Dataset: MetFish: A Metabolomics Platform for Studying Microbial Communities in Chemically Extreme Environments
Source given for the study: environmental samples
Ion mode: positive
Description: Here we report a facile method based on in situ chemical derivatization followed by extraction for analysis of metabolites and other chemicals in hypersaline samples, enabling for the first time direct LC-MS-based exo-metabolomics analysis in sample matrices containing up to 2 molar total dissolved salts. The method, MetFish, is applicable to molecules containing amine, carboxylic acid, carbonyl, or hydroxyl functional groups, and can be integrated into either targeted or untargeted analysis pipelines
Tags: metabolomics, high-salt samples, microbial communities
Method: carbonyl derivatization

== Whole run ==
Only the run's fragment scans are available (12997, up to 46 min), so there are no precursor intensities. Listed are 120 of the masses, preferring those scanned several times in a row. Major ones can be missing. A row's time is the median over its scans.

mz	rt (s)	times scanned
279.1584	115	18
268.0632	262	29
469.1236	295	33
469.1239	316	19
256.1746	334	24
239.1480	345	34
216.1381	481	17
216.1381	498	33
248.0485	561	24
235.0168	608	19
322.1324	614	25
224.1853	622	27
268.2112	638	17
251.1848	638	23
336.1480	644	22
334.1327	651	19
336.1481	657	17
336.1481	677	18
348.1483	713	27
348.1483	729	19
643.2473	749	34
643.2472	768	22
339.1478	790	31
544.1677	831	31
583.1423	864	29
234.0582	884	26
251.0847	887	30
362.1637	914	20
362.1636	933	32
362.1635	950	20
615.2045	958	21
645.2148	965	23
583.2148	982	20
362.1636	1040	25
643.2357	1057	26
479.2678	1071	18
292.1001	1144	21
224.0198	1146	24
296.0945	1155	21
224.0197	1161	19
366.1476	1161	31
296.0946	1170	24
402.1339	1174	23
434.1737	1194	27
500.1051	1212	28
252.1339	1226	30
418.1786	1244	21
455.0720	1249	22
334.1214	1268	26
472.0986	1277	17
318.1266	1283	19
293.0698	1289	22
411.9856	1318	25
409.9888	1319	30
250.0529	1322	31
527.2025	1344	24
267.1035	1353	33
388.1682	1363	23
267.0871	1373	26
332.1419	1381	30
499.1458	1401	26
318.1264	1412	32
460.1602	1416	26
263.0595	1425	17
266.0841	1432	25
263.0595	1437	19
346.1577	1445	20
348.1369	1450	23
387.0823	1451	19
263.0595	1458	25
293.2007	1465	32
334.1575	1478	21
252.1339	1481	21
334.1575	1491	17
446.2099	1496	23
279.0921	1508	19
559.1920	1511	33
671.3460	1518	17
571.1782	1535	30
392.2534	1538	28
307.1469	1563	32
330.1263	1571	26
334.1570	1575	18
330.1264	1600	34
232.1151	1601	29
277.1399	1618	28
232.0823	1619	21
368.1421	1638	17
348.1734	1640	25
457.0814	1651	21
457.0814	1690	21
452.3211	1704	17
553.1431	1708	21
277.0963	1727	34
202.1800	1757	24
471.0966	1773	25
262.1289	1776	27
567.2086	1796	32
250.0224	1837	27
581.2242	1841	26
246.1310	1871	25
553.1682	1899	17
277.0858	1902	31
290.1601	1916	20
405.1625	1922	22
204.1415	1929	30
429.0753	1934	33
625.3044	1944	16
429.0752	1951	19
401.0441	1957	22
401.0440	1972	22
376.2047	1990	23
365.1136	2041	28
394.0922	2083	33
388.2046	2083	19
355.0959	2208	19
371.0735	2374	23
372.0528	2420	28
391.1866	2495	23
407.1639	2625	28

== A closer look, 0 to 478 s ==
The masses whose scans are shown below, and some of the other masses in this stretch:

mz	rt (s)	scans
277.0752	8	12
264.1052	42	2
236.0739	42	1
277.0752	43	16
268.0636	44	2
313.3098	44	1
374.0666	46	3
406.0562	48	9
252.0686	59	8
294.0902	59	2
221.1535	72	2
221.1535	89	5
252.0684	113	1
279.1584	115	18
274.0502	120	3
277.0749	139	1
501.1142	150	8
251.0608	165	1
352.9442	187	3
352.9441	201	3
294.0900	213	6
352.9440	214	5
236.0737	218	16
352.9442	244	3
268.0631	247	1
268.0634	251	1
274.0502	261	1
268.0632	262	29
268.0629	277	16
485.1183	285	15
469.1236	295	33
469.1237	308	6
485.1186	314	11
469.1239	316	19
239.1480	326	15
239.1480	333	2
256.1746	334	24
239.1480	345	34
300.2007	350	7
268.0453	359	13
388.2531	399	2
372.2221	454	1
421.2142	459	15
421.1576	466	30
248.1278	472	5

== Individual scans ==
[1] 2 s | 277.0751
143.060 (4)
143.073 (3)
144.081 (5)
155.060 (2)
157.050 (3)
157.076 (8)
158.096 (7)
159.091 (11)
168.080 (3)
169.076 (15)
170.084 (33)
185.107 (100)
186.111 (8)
Likely calcium adduct ion: CaC14H13N4+.

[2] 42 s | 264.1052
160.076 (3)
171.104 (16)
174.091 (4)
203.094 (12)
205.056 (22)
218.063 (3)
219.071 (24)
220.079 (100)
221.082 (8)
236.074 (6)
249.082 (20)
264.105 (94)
Ion C14H18NO2S+, likely [M+H]+ of C14H17NO2S; structure open. Likely class: Naphthalenes.
Peak formulas, by exact mass:
- m/z 220.079 C12H14NOS+ (loss of C2H4O)
- m/z 236.074 C12H14NO2S+ (loss of C2H4)
- m/z 264.105 precursor

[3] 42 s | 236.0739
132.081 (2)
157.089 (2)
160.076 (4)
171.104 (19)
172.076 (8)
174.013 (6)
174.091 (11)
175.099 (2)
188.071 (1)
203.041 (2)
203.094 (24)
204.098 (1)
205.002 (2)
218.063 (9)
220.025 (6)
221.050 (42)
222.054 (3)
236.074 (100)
The ion is C12H14NO2S+. Likely class: Naphthalenes. Possibly formed in the source.
Peak formulas, by exact mass:
- m/z 132.081 C9H10N+
- m/z 160.076 C10H10NO+ (loss of C2H4OS)
- m/z 172.076 C11H10NO+ (loss of CH4OS)
- m/z 218.063 C12H12NOS+ (loss of H2O)
- m/z 236.074 precursor

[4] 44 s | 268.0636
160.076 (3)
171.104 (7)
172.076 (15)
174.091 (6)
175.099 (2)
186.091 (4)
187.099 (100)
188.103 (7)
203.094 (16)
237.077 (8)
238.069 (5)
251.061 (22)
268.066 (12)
Ion C12H14NO4S+, likely [M+H]+ of C12H13NO4S; structure open. Likely class: Naphthalenes.
Peak formulas, by exact mass:
- m/z 172.076 C11H10NO+ (loss of CH4O3S)
- m/z 186.091 C12H12NO+ (loss of H2O3S)
- m/z 268.066 precursor

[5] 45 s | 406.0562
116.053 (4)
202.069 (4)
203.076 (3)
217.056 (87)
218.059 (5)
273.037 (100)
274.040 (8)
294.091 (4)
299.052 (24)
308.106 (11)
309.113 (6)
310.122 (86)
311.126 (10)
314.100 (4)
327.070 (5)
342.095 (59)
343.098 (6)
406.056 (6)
Formula candidates: C22H16NO3S2+ 0.14.

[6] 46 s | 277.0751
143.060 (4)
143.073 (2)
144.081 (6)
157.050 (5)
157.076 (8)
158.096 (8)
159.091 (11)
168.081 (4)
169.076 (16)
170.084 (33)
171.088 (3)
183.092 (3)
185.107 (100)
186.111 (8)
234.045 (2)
Likely calcium adduct ion: CaC14H13N4+.

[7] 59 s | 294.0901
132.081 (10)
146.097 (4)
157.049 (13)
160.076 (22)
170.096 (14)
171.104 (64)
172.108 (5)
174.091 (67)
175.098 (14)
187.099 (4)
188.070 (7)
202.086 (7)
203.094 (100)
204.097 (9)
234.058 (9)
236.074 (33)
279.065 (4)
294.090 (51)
Ion C13H16N3O3S+, likely [M+H]+ of C13H15N3O3S; structure open. Likely class: Naphthalenes.
Peak formulas, by exact mass:
- m/z 132.081 C9H10N+
- m/z 146.097 C10H12N+
- m/z 160.076 C10H10NO+
- m/z 188.070 C11H10NO2+
- m/z 202.086 C12H12NO2+ (loss of CH4N2OS)
- m/z 234.058 C12H12NO2S+ (loss of CH4N2O)
- m/z 236.074 C12H14NO2S+ (loss of CH2N2O)
- m/z 294.090 precursor
Candidates for C13H15N3O3S [M+H]+, with the chance of each:
- CN(C)c1cccc2c(S(=O)(=O)NNC=O)cccc12 (in silico) 13%
- other 87%

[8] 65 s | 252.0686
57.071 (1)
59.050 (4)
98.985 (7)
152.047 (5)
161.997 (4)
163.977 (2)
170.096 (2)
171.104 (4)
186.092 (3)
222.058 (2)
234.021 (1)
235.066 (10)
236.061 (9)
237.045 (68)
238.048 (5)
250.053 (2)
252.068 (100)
Ion C12H14NO3S+, likely [M+H]+ of C12H13NO3S; structure open. Likely class: Naphthalenes.
Peak formulas, by exact mass:
- m/z 59.050 C3H7O+
- m/z 186.092 C12H12NO+ (loss of H2O2S)
- m/z 252.068 precursor
Candidates for C12H13NO3S [M+H]+, with the chance of each:
- Dansyl acid, CN(C)c1cccc2c(S(=O)(=O)O)cccc12 27%
- 5-(dimethylamino)-2-naphthalenesulfonic acid, CN(C)c1cccc2cc(S(=O)(=O)O)ccc12 3%
- other 70%

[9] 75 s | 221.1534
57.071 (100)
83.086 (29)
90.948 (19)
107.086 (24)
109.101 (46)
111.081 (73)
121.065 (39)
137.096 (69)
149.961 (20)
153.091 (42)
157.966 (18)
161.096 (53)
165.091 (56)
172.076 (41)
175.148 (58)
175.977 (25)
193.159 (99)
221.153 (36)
The ion is C14H21O2+.
Peak formulas, by exact mass:
- m/z 57.071 C4H9+
- m/z 83.086 C6H11+
- m/z 107.086 C8H11+
- m/z 109.101 C8H13+
- m/z 111.081 C7H11O+
- m/z 121.065 C8H9O+
- m/z 137.096 C9H13O+ (loss of C5H8O)
- m/z 153.091 C9H13O2+ (loss of C5H8)
- m/z 161.096 C11H13O+ (loss of C3H8O)
- m/z 165.091 C10H13O2+ (loss of C4H8)
- m/z 175.148 C13H19+ (loss of CH2O2)
- m/z 193.159 C13H21O+ (loss of CO)
- m/z 221.153 precursor

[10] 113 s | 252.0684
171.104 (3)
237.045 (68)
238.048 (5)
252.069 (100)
Ion C12H14NO3S+, likely [M+H]+ of C12H13NO3S; structure open. Likely class: Naphthalenes.
Candidates for C12H13NO3S [M+H]+, with the chance of each:
- Dansyl acid, CN(C)c1cccc2c(S(=O)(=O)O)cccc12 32%
- 5-(dimethylamino)-2-naphthalenesulfonic acid, CN(C)c1cccc2cc(S(=O)(=O)O)ccc12 3%
- other 65%

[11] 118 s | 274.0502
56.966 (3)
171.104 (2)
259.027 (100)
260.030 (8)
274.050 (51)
Ion C12H13NNaO3S+, likely [M+Na]+ of C12H13NO3S; structure open. Likely class: Naphthalenes. This ion alone may not settle the call.

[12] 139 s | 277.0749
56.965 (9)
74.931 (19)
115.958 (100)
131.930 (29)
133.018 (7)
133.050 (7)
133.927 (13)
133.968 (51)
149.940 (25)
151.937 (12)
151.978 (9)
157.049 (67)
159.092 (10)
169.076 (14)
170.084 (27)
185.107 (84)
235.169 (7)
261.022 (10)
Likely calcium adduct ion: CaC8H18N4O2Cl+.

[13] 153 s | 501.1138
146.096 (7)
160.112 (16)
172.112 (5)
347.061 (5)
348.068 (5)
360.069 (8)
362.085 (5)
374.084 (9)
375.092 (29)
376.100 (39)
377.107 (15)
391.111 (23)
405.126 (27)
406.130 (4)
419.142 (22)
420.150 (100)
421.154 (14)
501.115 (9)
Tentative composition C24H25N2O6S2+.
Peak formulas, by exact mass:
- m/z 146.096 C10H12N+
- m/z 160.112 C11H14N+
- m/z 172.112 C12H14N+
- m/z 348.068 C20H14NO3S+
- m/z 360.069 C21H14NO3S+
- m/z 362.085 C21H16NO3S+
- m/z 374.084 C22H16NO3S+
- m/z 376.100 C22H18NO3S+
- m/z 391.111 C22H19N2O3S+
- m/z 405.126 C23H21N2O3S+ (loss of CH4O3S)
- m/z 419.142 C24H23N2O3S+ (loss of H2O3S)
- m/z 420.150 C24H22NO6+ (loss of H3NS2)
- m/z 501.115 precursor

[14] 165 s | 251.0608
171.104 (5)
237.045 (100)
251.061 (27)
Tentative composition C10H11N4O2S+.
Peak formulas, by exact mass:
- m/z 237.045 C9H9N4O2S+ (loss of CH2)
- m/z 251.061 precursor

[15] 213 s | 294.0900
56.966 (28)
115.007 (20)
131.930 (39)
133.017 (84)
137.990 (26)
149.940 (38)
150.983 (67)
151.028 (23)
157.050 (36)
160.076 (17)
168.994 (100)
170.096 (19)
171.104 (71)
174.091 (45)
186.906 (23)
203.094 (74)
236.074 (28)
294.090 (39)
Ion C13H16N3O3S+, likely [M+H]+ of C13H15N3O3S; structure open. Likely class: Naphthalenes.
Peak formulas, by exact mass:
- m/z 160.076 C10H10NO+
- m/z 236.074 C12H14NO2S+ (loss of CH2N2O)
- m/z 294.090 precursor

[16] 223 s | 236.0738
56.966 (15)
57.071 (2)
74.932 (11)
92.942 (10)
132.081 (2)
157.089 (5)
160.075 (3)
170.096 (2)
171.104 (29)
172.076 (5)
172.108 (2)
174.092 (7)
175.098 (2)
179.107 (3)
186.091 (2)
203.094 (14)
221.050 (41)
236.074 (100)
The ion is C12H14NO2S+. Likely class: Naphthalenes. Possibly formed in the source.
Peak formulas, by exact mass:
- m/z 57.071 C4H9+
- m/z 132.081 C9H10N+
- m/z 160.075 C10H10NO+ (loss of C2H4OS)
- m/z 172.076 C11H10NO+ (loss of CH4OS)
- m/z 186.091 C12H12NO+ (loss of H2OS)
- m/z 236.074 precursor

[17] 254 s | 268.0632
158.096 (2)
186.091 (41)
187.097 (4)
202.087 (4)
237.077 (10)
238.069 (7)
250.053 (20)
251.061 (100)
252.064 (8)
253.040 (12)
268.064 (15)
Ion C12H14NO4S+, likely [M+H]+ of C12H13NO4S; structure open. Likely class: Naphthalenes.
Peak formulas, by exact mass:
- m/z 186.091 C12H12NO+ (loss of H2O3S)
- m/z 202.087 C12H12NO2+ (loss of H2O2S)
- m/z 250.053 C12H12NO3S+ (loss of H2O)
- m/z 268.064 precursor
Candidates for C12H13NO4S [M+H]+, with the chance of each:
- 6-(dimethylamino)-4-hydroxynaphthalene-2-sulfonic acid, CN(C)c1ccc2cc(S(=O)(=O)O)cc(O)c2c1 17%
- 5-(dimethylamino)-1-hydroxynaphthalene-2-sulfonic acid, CN(C)c1cccc2c(O)c(S(=O)(=O)O)ccc12 17%
- other 66%

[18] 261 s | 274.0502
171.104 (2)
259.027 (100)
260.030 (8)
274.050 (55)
Ion C12H13NNaO3S+, likely [M+Na]+ of C12H13NO3S; structure open. Likely class: Naphthalenes. This ion alone may not settle the call.

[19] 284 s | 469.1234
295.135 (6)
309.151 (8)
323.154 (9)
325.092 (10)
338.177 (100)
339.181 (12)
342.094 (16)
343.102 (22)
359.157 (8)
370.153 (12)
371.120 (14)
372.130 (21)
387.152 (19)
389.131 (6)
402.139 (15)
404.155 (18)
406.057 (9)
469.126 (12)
Formula candidates: C24H25N2O4S2+ 0.21.

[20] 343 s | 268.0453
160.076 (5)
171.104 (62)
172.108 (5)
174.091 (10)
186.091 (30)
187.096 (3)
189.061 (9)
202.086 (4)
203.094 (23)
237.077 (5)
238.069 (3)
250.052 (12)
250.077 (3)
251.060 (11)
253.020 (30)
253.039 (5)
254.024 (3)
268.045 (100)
Ion C12H14NO2S2+, likely [M+H]+ of C12H13NO2S2; structure open. Likely class: Naphthalenes.
Peak formulas, by exact mass:
- m/z 160.076 C10H10NO+
- m/z 186.091 C12H12NO+ (loss of H2OS2)
- m/z 202.086 C12H12NO2+ (loss of H2S2)
- m/z 268.045 precursor
Candidates for C12H13NO2S2 [M+H]+, with the chance of each:
- 5-hydroxysulfonothioyl-N,N-dimethylnaphthalen-1-amine, CN(C)c1cccc2c(S(=O)(O)=S)cccc12 26%
- other 74%

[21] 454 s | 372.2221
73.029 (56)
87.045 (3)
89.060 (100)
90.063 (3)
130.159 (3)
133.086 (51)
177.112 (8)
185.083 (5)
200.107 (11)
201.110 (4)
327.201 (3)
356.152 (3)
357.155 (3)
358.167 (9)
Ion C15H34NO9+, likely [M+NH4]+ of C15H30O9; structure open. Likely class: Carboxylic acids and derivatives.
Peak formulas, by exact mass:
- m/z 73.029 C3H5O2+
- m/z 89.060 C4H9O2+
- m/z 133.086 C6H13O3+
- m/z 177.112 C8H17O4+
- m/z 185.083 C9H13O4+
- m/z 200.107 C13H14NO+
Candidates for C15H30O9 [M+NH4]+, with the chance of each:
- O=COCCOCCOCCOCCOCCOCCOCCO (in silico) 22%
- O=C(O)CCOCCOCCOCCOCCOCCOCCO 5%
- other 73%

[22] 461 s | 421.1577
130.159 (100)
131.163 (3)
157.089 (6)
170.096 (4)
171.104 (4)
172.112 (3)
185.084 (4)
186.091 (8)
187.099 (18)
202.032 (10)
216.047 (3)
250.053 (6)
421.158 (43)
Ion C24H25N2O3S+, likely [M+H]+ of C24H24N2O3S; structure open.

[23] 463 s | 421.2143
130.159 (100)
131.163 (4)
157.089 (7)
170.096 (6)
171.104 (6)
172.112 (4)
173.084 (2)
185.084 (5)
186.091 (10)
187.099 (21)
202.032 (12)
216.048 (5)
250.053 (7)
Ion C22H33N2O4S+, likely [M+H]+ of C22H32N2O4S; structure open.
Peak formulas, by exact mass:
- m/z 130.159 C8H20N+
- m/z 172.112 C12H14N+
- m/z 186.091 C12H12NO+
- m/z 202.032 C11H8NOS+
- m/z 216.048 C12H10NOS+
- m/z 250.053 C12H12NO3S+

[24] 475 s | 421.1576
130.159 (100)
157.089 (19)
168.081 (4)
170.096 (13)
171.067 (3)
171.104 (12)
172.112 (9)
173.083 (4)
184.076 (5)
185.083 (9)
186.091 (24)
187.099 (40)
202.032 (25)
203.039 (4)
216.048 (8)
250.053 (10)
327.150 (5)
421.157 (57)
Ion C24H25N2O3S+, likely [M+H]+ of C24H24N2O3S; structure open. Likely class: Naphthalenes.
Peak formulas, by exact mass:
- m/z 172.112 C12H14N+
- m/z 184.076 C12H10NO+
- m/z 186.091 C12H12NO+
- m/z 202.032 C11H8NOS+
- m/z 216.048 C12H10NOS+
- m/z 327.150 C22H19N2O+ (loss of C2H6O2S)
- m/z 421.157 precursor

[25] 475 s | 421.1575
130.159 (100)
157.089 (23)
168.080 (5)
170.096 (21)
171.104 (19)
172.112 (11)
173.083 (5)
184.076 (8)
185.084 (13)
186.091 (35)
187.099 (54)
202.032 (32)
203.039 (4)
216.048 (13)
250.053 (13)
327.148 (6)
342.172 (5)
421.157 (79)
Ion C24H25N2O3S+, likely [M+H]+ of C24H24N2O3S; structure open. Likely class: Naphthalenes.
Peak formulas, by exact mass:
- m/z 168.080 C12H10N+
- m/z 172.112 C12H14N+
- m/z 184.076 C12H10NO+
- m/z 186.091 C12H12NO+
- m/z 202.032 C11H8NOS+
- m/z 216.048 C12H10NOS+
- m/z 327.148 C22H19N2O+ (loss of C2H6O2S)
- m/z 421.157 precursor

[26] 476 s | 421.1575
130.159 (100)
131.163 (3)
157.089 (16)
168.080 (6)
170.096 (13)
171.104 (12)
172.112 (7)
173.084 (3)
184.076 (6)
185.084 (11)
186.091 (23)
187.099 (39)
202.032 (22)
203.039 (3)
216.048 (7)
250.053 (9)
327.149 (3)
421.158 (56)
Ion C24H25N2O3S+, likely [M+H]+ of C24H24N2O3S; structure open. Likely class: Naphthalenes.
Peak formulas, by exact mass:
- m/z 168.080 C12H10N+
- m/z 172.112 C12H14N+
- m/z 184.076 C12H10NO+
- m/z 186.091 C12H12NO+
- m/z 202.032 C11H8NOS+
- m/z 216.048 C12H10NOS+
- m/z 421.158 precursor

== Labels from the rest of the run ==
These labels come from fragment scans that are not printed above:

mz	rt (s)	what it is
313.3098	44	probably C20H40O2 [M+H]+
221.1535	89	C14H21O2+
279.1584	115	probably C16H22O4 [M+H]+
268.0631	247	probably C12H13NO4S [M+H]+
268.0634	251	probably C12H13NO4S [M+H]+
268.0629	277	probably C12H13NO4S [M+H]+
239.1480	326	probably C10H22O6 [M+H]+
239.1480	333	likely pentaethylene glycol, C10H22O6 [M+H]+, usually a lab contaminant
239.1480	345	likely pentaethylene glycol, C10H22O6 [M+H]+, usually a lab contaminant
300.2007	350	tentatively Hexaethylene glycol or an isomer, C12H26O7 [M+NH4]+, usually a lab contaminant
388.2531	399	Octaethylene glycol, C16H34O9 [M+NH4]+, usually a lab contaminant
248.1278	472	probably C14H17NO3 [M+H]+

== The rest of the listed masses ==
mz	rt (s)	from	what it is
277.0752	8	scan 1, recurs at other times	probably a calcium adduct ion (perhaps background, or a peak's tail)
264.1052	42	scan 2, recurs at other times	probably C14H17NO2S [M+H]+ (perhaps background, or a peak's tail)
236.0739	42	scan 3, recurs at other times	C12H14NO2S+ (perhaps background, or a peak's tail)
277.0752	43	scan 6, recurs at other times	probably a calcium adduct ion (perhaps background, or a peak's tail)
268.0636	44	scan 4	probably C12H13NO4S [M+H]+
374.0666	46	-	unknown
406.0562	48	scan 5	unknown
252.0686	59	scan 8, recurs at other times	probably C12H13NO3S [M+H]+ (perhaps background, or a peak's tail)
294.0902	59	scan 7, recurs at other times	probably C13H15N3O3S [M+H]+ (perhaps background, or a peak's tail)
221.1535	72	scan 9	C14H21O2+
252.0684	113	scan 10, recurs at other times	probably C12H13NO3S [M+H]+ (perhaps background, or a peak's tail)
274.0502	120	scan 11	probably C12H13NO3S [M+Na]+
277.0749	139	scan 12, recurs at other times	probably a calcium adduct ion (perhaps background, or a peak's tail)
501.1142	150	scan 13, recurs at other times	tentatively C24H25N2O6S2+ (perhaps background, or a peak's tail)
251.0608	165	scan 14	tentatively C10H11N4O2S+
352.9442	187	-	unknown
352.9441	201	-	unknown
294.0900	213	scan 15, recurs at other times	probably C13H15N3O3S [M+H]+ (perhaps background, or a peak's tail)
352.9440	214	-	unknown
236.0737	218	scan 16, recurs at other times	C12H14NO2S+ (perhaps background, or a peak's tail)
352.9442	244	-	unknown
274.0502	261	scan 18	probably C12H13NO3S [M+Na]+
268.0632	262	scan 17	probably C12H13NO4S [M+H]+
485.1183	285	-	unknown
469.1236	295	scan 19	unknown
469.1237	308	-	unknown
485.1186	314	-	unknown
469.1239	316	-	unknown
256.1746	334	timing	probably [M+NH4]+ of the molecule that gives 239.1480 (likely pentaethylene glycol), usually a lab contaminant
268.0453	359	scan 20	probably C12H13NO2S2 [M+H]+
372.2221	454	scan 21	probably C15H30O9 [M+NH4]+
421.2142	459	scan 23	probably C22H32N2O4S [M+H]+
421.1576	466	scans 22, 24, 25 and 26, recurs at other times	probably C24H24N2O3S [M+H]+ (perhaps background, or a peak's tail)

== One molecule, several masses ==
- At 333 s, 2 masses probably come from one molecule, likely pentaethylene glycol (C10H22O6), usually a lab contaminant: 239.1480 [M+H]+ and 256.1746 [M+NH4]+.